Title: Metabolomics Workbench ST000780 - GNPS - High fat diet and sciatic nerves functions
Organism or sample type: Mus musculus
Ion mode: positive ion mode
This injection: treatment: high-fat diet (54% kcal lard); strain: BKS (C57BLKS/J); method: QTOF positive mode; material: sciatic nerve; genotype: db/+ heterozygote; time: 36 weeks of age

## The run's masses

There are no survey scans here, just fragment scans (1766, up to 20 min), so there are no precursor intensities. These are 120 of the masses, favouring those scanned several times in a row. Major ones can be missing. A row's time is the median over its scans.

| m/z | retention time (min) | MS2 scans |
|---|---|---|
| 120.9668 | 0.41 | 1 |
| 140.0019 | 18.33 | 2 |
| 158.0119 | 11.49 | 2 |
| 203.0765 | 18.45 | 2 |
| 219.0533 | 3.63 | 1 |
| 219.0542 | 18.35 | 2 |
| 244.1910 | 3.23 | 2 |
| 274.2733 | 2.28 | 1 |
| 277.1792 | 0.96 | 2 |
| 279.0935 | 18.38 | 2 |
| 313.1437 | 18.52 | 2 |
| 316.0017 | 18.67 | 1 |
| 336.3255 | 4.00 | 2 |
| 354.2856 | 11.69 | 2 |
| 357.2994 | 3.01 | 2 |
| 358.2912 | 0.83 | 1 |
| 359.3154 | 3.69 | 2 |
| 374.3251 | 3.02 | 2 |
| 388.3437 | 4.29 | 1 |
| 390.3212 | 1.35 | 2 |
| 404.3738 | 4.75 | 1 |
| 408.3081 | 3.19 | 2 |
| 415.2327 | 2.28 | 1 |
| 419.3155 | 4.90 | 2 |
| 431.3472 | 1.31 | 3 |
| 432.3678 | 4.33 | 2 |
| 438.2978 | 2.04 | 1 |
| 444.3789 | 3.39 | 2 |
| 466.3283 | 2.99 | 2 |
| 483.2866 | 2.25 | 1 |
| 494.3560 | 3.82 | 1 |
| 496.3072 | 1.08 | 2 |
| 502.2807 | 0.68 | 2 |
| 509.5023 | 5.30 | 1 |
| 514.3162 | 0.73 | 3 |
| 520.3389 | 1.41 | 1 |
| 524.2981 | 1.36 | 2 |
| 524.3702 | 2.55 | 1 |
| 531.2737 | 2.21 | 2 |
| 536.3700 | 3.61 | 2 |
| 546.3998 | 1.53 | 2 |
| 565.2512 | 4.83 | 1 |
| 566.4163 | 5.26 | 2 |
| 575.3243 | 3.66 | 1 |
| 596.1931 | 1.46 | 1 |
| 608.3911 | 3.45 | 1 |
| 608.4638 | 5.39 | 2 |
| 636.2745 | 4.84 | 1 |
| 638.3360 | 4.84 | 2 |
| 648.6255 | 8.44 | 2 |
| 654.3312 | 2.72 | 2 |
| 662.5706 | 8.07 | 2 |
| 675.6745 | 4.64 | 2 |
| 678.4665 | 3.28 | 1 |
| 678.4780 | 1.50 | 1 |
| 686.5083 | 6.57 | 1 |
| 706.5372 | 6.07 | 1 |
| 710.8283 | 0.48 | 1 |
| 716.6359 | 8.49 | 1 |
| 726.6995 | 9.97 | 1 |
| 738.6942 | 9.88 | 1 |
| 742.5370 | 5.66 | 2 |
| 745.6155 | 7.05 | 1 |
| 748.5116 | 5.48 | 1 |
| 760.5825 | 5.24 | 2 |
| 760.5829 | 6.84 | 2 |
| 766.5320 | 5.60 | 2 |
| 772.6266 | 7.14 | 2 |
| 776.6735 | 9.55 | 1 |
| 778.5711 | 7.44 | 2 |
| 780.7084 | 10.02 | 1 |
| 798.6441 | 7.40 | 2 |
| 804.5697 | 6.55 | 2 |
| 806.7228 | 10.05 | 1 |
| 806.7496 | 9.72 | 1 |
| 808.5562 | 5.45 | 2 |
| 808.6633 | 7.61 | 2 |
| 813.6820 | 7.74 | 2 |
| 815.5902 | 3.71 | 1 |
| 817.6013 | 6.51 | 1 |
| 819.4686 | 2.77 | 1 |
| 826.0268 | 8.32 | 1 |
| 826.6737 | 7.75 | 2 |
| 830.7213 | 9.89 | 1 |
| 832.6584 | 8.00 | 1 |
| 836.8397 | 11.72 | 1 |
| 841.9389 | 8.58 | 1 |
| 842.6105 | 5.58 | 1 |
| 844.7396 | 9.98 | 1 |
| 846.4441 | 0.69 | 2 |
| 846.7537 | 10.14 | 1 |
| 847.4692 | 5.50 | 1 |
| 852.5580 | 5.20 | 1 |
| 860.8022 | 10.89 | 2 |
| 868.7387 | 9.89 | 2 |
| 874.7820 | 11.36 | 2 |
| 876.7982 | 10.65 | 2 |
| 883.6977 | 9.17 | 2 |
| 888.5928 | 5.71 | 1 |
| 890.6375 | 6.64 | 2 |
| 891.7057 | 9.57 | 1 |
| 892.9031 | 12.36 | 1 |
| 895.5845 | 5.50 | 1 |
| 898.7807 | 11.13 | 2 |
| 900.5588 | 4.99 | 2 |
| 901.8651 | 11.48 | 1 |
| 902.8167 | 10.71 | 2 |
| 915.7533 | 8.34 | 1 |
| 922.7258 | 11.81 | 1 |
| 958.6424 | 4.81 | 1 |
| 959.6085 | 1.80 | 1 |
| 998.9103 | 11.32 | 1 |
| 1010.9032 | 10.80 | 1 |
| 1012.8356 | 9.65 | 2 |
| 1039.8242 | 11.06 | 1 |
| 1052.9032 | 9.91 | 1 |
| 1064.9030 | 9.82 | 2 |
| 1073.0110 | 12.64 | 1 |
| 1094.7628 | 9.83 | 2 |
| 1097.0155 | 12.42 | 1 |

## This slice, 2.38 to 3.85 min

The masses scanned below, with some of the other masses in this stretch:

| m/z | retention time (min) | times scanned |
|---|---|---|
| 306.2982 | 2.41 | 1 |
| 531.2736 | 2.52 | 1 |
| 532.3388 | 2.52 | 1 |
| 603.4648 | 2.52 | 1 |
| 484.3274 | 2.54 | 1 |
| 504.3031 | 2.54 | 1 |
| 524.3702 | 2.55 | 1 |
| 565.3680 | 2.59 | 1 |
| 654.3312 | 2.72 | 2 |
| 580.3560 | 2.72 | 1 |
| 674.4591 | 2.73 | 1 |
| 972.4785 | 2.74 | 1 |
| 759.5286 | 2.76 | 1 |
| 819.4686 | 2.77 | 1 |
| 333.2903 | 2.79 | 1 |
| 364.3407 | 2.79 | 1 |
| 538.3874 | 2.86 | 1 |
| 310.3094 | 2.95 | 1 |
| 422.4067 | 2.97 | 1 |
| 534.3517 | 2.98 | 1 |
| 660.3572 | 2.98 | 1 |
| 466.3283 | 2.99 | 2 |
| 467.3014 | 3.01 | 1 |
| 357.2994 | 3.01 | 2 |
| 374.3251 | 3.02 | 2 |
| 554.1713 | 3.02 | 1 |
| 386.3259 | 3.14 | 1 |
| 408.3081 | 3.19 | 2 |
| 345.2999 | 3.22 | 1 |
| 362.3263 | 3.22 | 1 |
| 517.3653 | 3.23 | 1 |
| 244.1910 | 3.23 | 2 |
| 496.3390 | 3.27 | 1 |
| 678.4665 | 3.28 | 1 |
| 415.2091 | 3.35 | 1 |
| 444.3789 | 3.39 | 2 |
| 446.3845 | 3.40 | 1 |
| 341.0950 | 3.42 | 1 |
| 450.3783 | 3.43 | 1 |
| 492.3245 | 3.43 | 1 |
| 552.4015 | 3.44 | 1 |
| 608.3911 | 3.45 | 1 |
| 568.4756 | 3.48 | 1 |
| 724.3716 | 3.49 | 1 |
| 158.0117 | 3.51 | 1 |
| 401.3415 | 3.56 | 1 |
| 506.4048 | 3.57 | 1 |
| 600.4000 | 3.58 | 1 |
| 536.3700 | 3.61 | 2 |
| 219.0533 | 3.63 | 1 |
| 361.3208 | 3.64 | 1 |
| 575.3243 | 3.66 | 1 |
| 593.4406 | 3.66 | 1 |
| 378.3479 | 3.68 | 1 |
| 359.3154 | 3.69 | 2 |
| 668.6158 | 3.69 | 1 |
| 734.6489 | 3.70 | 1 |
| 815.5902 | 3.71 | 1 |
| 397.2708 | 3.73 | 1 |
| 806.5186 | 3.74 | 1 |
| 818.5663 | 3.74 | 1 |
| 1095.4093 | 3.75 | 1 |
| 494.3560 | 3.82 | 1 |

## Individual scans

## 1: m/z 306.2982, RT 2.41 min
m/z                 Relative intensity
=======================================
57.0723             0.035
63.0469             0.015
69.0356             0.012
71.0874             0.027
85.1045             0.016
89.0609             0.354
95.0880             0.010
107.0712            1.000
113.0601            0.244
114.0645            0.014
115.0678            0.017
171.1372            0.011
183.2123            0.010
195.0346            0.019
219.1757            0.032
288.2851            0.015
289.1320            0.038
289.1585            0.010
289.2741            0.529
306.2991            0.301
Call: Likely formula C17H36O3 ([M+NH4]+, ion C17H40NO3+). Class: Organooxygen compounds.
Possible structures for C17H36O3 [M+NH4]+ (probability):
- 2-(2-tridecoxyethoxy)ethanol, CCCCCCCCCCCCCOCCOCCO (0.44)
- 2-[2-(11-methyldodecoxy)ethoxy]ethanol, CC(C)CCCCCCCCCCOCCOCCO (0.03)
- other (0.53)
Fragment ions:
- 306.2991 C17H40NO3+ (precursor)
- 289.2741 C17H37O3+
- 107.0712 C4H11O3+

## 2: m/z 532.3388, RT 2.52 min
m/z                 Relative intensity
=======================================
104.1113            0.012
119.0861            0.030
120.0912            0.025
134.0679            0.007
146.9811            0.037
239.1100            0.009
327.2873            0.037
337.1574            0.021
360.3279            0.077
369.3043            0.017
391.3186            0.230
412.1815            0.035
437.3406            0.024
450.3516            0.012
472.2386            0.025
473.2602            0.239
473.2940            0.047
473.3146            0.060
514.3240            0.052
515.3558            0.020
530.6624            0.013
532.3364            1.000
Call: Losses from the precursor: C2H8NO4P to 391.3186. Small ions: 119.0861 C9H11+. Formula: undetermined. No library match.

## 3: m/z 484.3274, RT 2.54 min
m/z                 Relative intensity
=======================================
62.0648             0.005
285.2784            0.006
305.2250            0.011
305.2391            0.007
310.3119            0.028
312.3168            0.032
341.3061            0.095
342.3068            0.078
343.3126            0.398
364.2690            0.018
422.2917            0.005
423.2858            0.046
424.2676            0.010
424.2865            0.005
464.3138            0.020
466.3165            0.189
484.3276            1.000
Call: Losses from the precursor: H2O to 466.3165, C2H8NO4P to 343.3126. Formula: undetermined. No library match.

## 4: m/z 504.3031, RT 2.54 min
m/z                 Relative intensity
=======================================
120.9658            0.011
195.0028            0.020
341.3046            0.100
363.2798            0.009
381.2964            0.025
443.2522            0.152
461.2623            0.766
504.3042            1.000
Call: [M+Na]+ of LPE 18:0, C23H48NO7P; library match, given at the level the spectrum supports.
Fragment ions:
- 504.3042 C23H48NNaO7P+ (precursor)
- 461.2623 C21H43NaO7P+
- 443.2522 C21H41NaO6P+
- 381.2964 C21H42NaO4+
- 341.3046 C21H41O3+
- 195.0028 C3H9NaO6P+

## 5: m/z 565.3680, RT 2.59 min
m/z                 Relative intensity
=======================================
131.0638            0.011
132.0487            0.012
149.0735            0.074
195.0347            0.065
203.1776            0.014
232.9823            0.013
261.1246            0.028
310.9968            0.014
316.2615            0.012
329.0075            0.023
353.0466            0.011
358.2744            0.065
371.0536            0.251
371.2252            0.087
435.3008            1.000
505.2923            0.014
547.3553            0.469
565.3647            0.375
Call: Likely formula C31H52N2O5S ([M+H]+, ion C31H53N2O5S+).
Fragment ions:
- 565.3647 C31H53N2O5S+ (precursor)
- 547.3553 C31H51N2O4S+
- 435.3008 C28H39N2O2+
- 371.2252 C20H35O4S+
- 358.2744 C23H36NO2+
- 149.0735 C5H13N2OS+

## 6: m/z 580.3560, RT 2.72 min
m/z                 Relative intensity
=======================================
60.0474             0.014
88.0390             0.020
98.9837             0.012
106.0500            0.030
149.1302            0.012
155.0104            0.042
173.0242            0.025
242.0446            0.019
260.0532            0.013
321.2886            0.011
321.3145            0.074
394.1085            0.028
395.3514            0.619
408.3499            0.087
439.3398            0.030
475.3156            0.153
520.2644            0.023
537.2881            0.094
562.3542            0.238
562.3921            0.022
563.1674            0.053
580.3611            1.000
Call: Tentatively the lipid LPS 22:1 (C28H54NO9P, [M+H]+).
Fragment ions:
- 580.3611 C28H55NO9P+ (precursor)
- 562.3542 C28H53NO8P+
- 439.3398 C26H47O5+
- 408.3499 C25H46NO3+
- 395.3514 C25H47O3+
- 321.3145 C22H41O+
- 155.0104 C3H8O5P+
- 106.0500 C3H8NO3+

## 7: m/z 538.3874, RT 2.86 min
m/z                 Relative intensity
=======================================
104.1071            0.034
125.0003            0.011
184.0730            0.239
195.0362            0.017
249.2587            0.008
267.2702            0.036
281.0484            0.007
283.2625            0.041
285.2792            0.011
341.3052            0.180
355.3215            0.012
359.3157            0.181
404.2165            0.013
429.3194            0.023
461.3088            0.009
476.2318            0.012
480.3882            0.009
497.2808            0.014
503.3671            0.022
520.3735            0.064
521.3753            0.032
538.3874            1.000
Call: [M+H]+ of LPC 19:0, C27H56NO7P (rule-based lipid annotation).
Fragment ions:
- 538.3874 C27H57NO7P+ (precursor)
- 520.3735 C27H55NO6P+
- 359.3157 C21H43O4+
- 355.3215 C22H43O3+
- 341.3052 C21H41O3+
- 285.2792 C18H37O2+
- 283.2625 C18H35O2+
- 267.2702 C18H35O+
- 184.0730 C5H15NO4P+
- 125.0003 C2H6O4P+
- 104.1071 C5H14NO+

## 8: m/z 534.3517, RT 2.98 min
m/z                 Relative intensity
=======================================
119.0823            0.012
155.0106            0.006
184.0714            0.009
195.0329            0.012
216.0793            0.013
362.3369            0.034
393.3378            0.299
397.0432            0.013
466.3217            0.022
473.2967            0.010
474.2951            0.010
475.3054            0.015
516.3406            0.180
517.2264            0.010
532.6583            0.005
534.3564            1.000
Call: LPE 22:2, C27H52NO7P, [M+H]+; lysophosphatidylethanolamine by its class-specific fragments.
Fragment ions:
- 534.3564 C27H53NO7P+ (precursor)
- 393.3378 C25H45O3+

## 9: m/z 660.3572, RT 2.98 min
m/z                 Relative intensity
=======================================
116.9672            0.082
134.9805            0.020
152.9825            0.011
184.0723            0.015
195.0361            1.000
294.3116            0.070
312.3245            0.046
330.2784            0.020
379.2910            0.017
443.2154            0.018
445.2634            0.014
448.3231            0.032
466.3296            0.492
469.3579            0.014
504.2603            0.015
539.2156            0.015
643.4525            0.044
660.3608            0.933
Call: Candidate ion formulas, none certain: C32H54NO13+ 0.10. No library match.

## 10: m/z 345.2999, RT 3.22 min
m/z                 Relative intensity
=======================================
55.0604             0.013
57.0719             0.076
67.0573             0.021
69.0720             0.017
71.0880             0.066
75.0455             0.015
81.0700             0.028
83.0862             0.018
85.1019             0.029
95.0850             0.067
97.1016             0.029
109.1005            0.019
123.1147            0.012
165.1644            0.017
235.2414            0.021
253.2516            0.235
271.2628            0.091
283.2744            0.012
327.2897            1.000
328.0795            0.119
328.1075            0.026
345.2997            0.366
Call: Composition C20H41O4+; not identified further.
Fragment ions:
- 345.2997 C20H41O4+ (precursor)
- 327.2897 C20H39O3+
- 271.2628 C17H35O2+
- 253.2516 C17H33O+
- 95.0850 C7H11+

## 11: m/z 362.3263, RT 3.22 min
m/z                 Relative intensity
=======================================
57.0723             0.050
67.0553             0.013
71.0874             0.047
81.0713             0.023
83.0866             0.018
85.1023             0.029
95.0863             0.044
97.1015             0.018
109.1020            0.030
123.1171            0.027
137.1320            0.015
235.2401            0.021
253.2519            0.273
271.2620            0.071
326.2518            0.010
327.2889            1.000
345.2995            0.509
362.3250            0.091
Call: Likely the lipid MG 17:0 (C20H40O4, [M+NH4]+).
Fragment ions:
- 362.3250 C20H44NO4+ (precursor)
- 345.2995 C20H41O4+
- 327.2889 C20H39O3+
- 271.2620 C17H35O2+
- 253.2519 C17H33O+
- 95.0863 C7H11+

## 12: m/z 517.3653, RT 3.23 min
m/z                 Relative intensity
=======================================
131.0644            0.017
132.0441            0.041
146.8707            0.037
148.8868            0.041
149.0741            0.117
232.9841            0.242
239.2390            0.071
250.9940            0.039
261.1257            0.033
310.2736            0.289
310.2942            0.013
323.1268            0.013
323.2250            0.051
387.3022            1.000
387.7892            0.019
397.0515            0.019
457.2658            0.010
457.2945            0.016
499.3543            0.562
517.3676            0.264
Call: Likely formula C27H52N2O5S ([M+H]+, ion C27H53N2O5S+). Class: Fatty Acyls.
Possible structures for C27H52N2O5S [M+H]+ (probability):
- CCCCCCCCCCCCCCCC(=O)SCCNC(=O)CCNC(=O)C(O)C(C)(C)CO (in silico) (0.17)
- other (0.83)
Fragment ions:
- 517.3676 C27H53N2O5S+ (precursor)
- 499.3543 C27H51N2O4S+
- 323.2250 C16H35O4S+
- 310.2736 C19H36NO2+
- 239.2390 C16H31O+
- 149.0741 C5H13N2OS+
- 132.0441 C8H6NO+

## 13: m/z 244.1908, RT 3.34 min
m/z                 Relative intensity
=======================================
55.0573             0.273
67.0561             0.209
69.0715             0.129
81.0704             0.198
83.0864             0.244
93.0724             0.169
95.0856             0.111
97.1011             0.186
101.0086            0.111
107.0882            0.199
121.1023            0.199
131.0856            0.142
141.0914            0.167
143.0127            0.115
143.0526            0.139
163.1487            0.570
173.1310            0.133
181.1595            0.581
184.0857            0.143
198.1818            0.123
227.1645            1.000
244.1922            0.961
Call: Composition C13H26NO3+; not identified further.
Fragment ions:
- 244.1922 C13H26NO3+ (precursor)
- 227.1645 C13H23O3+
- 181.1595 C12H21O+
- 163.1487 C12H19+
- 141.0914 C8H13O2+
- 131.0856 C10H11+
- 121.1023 C9H13+
- 97.1011 C7H13+
- 95.0856 C7H11+
- 83.0864 C6H11+
- 81.0704 C6H9+

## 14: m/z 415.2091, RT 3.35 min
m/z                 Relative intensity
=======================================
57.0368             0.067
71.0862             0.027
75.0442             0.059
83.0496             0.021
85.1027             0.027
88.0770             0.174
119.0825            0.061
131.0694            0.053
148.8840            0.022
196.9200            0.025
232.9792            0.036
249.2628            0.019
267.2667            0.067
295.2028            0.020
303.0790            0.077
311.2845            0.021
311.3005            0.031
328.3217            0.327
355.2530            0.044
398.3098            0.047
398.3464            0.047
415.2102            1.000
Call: Small ions: 88.0770 C4H10NO+, 75.0442 C3H7O2+, 71.0862 C5H11+. Formula: undetermined. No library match.

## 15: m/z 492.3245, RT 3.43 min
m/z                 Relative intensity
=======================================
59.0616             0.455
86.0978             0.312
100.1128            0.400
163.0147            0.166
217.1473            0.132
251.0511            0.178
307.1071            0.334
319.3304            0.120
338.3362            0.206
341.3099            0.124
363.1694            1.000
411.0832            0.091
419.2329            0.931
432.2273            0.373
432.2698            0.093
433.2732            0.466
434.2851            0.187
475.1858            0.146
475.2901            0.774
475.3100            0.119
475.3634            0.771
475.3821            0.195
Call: Small ions: 100.1128 C6H14N+, 86.0978 C5H12N+, 59.0616 C2H7N2+. Formula: undetermined. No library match.

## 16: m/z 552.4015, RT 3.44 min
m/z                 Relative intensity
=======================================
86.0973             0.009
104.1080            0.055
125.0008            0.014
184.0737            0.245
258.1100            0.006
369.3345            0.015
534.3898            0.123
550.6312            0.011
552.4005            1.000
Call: lysophosphatidylcholine; LPC 20:0; C28H58NO7P; [M+H]+.
Fragment ions:
- 552.4005 C28H59NO7P+ (precursor)
- 534.3898 C28H57NO6P+
- 369.3345 C23H45O3+
- 184.0737 C5H15NO4P+
- 125.0008 C2H6O4P+
- 104.1080 C5H14NO+

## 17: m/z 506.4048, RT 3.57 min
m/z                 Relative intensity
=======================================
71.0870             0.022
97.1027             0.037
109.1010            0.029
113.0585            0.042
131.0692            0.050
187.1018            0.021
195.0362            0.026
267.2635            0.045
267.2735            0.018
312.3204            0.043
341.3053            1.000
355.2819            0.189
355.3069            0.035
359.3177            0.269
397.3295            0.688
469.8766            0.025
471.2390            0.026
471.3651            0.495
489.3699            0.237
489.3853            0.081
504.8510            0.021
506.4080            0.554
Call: Likely formula C27H52O7 ([M+NH4]+, ion C27H56NO7+). Class: Glycerolipids.
Fragment ions:
- 506.4080 C27H56NO7+ (precursor)
- 471.3651 C27H51O6+
- 397.3295 C24H45O4+
- 359.3177 C21H43O4+
- 341.3053 C21H41O3+
- 131.0692 C6H11O3+

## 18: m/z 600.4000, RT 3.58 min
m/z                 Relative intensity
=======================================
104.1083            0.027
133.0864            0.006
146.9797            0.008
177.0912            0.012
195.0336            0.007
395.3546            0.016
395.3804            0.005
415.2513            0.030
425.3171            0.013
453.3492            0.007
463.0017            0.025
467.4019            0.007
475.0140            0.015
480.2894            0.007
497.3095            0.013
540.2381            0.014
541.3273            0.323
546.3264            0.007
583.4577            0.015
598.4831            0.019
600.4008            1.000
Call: Likely the lipid LPC 22:1 (C30H60NO7P, [M+Na]+).
Fragment ions:
- 600.4008 C30H60NNaO7P+ (precursor)
- 541.3273 C27H51NaO7P+
- 104.1083 C5H14NO+

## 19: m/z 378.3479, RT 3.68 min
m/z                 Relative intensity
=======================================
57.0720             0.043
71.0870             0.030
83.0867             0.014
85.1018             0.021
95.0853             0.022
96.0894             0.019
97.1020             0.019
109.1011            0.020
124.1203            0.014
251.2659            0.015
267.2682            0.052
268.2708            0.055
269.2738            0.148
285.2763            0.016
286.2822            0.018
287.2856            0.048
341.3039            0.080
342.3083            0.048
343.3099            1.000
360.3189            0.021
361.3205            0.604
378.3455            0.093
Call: Tentative composition C21H46NO4+. What was isolated is the M+2 isotope of that ion.

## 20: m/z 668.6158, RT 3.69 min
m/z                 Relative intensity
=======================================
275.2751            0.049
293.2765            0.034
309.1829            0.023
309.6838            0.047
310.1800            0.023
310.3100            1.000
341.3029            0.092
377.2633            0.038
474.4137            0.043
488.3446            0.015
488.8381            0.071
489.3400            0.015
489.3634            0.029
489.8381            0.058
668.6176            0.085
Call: Composition C41H82NO5+; not identified further.
Fragment ions:
- 668.6176 C41H82NO5+ (precursor)
- 474.4137 C27H56NO5+
- 341.3029 C21H41O3+
- 310.3100 C20H40NO+
- 275.2751 C20H35+

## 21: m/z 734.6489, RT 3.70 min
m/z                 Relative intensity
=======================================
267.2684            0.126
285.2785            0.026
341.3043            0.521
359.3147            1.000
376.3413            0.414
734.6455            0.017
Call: Tentatively the lipid MG 18:0 (C21H42O4, [2M+NH4]+). Another ion of the same compound would help confirm this.
Fragment ions:
- 734.6455 C42H88NO8+ (precursor)
- 376.3413 C21H46NO4+
- 359.3147 C21H43O4+
- 341.3043 C21H41O3+
- 267.2684 C18H35O+

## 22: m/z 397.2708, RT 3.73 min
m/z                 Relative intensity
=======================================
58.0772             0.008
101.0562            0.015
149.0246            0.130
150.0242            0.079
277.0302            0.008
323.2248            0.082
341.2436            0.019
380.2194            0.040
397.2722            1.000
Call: Appears at about the same time as scan 21, and the two masses fit one molecule, C21H42O4, as [2M+NH4]+ there and [M+K]+ here. The ion is then C21H42KO4+.

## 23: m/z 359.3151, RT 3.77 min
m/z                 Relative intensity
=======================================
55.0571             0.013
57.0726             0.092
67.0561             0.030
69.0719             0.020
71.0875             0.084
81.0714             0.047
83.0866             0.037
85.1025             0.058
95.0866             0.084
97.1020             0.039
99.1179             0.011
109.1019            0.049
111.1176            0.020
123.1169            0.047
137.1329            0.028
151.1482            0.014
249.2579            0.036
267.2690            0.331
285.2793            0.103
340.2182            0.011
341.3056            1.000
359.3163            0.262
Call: Comes out with scan 21, and the two masses fit one molecule, C21H42O4, as [2M+NH4]+ there and [M+H]+ here. C21H42O4, [M+H]+: MG 18:0 or an isomer (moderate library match). Class: monoacylglycerol.
Fragment ions:
- 359.3163 C21H43O4+ (precursor)
- 341.3056 C21H41O3+
- 285.2793 C18H37O2+
- 267.2690 C18H35O+
- 249.2579 C18H33+
- 151.1482 C11H19+
- 137.1329 C10H17+
- 123.1169 C9H15+
- 111.1176 C8H15+
- 109.1019 C8H13+
- 99.1179 C7H15+
- 97.1020 C7H13+
- 95.0866 C7H11+
- 85.1025 C6H13+
- 83.0866 C6H11+

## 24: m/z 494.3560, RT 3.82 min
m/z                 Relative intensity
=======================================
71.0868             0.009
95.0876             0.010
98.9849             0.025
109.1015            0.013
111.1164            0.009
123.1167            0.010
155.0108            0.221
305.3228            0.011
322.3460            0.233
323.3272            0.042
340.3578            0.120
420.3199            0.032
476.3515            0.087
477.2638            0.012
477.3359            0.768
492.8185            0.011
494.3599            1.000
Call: Tentatively the lipid LPE O-20:1 (C25H52NO6P, [M+H]+).
Fragment ions:
- 494.3599 C25H53NO6P+ (precursor)
- 477.3359 C25H50O6P+
- 476.3515 C25H51NO5P+
- 340.3578 C22H46NO+
- 322.3460 C22H44N+
- 155.0108 C3H8O5P+

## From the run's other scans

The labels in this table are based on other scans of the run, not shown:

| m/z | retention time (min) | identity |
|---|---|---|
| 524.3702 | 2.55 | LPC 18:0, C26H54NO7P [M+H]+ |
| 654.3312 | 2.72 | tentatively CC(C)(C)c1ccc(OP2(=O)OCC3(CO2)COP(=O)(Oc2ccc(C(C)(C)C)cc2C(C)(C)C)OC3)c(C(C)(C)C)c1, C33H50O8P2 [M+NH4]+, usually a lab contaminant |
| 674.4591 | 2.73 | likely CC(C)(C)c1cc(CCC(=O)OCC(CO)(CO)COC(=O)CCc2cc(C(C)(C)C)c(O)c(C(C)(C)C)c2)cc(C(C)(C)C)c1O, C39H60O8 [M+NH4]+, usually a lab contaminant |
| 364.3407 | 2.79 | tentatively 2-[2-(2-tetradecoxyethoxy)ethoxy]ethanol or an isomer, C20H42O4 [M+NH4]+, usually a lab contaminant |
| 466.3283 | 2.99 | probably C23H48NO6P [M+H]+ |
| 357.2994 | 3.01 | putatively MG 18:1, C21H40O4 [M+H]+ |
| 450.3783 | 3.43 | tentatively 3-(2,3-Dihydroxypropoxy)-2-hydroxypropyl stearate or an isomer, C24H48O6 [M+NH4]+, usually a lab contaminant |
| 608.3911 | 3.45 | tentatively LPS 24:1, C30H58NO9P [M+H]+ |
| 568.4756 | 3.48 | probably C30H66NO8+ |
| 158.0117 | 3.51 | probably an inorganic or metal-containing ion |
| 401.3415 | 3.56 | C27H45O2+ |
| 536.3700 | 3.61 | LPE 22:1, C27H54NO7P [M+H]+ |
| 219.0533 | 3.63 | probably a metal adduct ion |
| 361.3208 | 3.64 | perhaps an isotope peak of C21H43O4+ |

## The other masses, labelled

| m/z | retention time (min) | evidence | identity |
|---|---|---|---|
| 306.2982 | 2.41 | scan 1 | probably C17H36O3 [M+NH4]+ |
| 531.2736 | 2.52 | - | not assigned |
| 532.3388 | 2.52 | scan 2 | not assigned |
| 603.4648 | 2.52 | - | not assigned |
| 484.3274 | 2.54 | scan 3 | not assigned |
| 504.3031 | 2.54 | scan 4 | putatively LPE 18:0, C23H48NO7P [M+Na]+ |
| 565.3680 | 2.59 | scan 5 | probably C31H52N2O5S [M+H]+ |
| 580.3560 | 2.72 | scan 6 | tentatively LPS 22:1, C28H54NO9P [M+H]+ |
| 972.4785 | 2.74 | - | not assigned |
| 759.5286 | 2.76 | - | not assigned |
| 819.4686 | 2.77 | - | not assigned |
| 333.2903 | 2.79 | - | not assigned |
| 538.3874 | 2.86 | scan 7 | LPC 19:0, C27H56NO7P [M+H]+ |
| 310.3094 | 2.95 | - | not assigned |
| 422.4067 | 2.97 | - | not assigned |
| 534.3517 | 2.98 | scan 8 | LPE 22:2, C27H52NO7P [M+H]+ |
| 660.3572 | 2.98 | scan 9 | not assigned |
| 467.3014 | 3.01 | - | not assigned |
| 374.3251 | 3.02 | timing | probably [M+NH4]+ of the molecule that gives 357.2994 (putatively MG 18:1) |
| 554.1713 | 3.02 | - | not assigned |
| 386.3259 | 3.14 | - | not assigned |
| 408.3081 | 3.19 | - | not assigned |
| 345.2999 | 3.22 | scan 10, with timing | probably [M+H]+ of the molecule that gives 362.3263 (likely MG 17:0) |
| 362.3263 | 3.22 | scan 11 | likely MG 17:0, C20H40O4 [M+NH4]+ |
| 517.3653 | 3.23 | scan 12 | probably C27H52N2O5S [M+H]+ |
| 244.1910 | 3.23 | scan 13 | C13H26NO3+ |
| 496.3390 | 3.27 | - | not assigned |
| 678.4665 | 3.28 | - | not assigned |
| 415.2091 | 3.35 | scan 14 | not assigned |
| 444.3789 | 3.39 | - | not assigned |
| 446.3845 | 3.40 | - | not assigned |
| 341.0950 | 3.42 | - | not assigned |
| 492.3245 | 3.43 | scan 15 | not assigned |
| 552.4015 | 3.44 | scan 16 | LPC 20:0, C28H58NO7P [M+H]+ |
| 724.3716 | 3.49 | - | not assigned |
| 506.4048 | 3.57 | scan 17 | probably C27H52O7 [M+NH4]+ |
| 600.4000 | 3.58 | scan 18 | likely LPC 22:1, C30H60NO7P [M+Na]+ |
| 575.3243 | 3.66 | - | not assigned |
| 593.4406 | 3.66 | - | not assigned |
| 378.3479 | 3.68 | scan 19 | perhaps an isotope peak of C21H46NO4+ |
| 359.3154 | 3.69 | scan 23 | tentatively MG 18:0 or an isomer, C21H42O4 [M+H]+ |
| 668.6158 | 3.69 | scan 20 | C41H82NO5+ |
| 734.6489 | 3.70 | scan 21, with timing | probably [2M+NH4]+ of the molecule that gives 359.3154 (tentatively MG 18:0 or an isomer) |
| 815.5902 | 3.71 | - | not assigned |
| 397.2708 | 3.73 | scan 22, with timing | probably [M+K]+ of the molecule that gives 359.3154 (tentatively MG 18:0 or an isomer) |
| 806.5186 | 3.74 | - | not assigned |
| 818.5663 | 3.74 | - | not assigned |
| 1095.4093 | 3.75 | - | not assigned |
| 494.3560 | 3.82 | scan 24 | tentatively LPE O-20:1, C25H52NO6P [M+H]+ |

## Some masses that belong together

- At 3.01 min, 2 masses probably come from one molecule, putatively MG 18:1 (C21H40O4): 357.2994 [M+H]+ and 374.3251 [M+NH4]+.
- At 3.22 min, 2 masses probably come from one molecule, likely MG 17:0 (C20H40O4): 362.3263 [M+NH4]+ and 345.2999 [M+H]+.
- At 3.69 min, 3 masses probably come from one molecule, tentatively MG 18:0 or an isomer (C21H42O4): 359.3154 [M+H]+, 397.2708 [M+K]+ and 734.6489 [2M+NH4]+.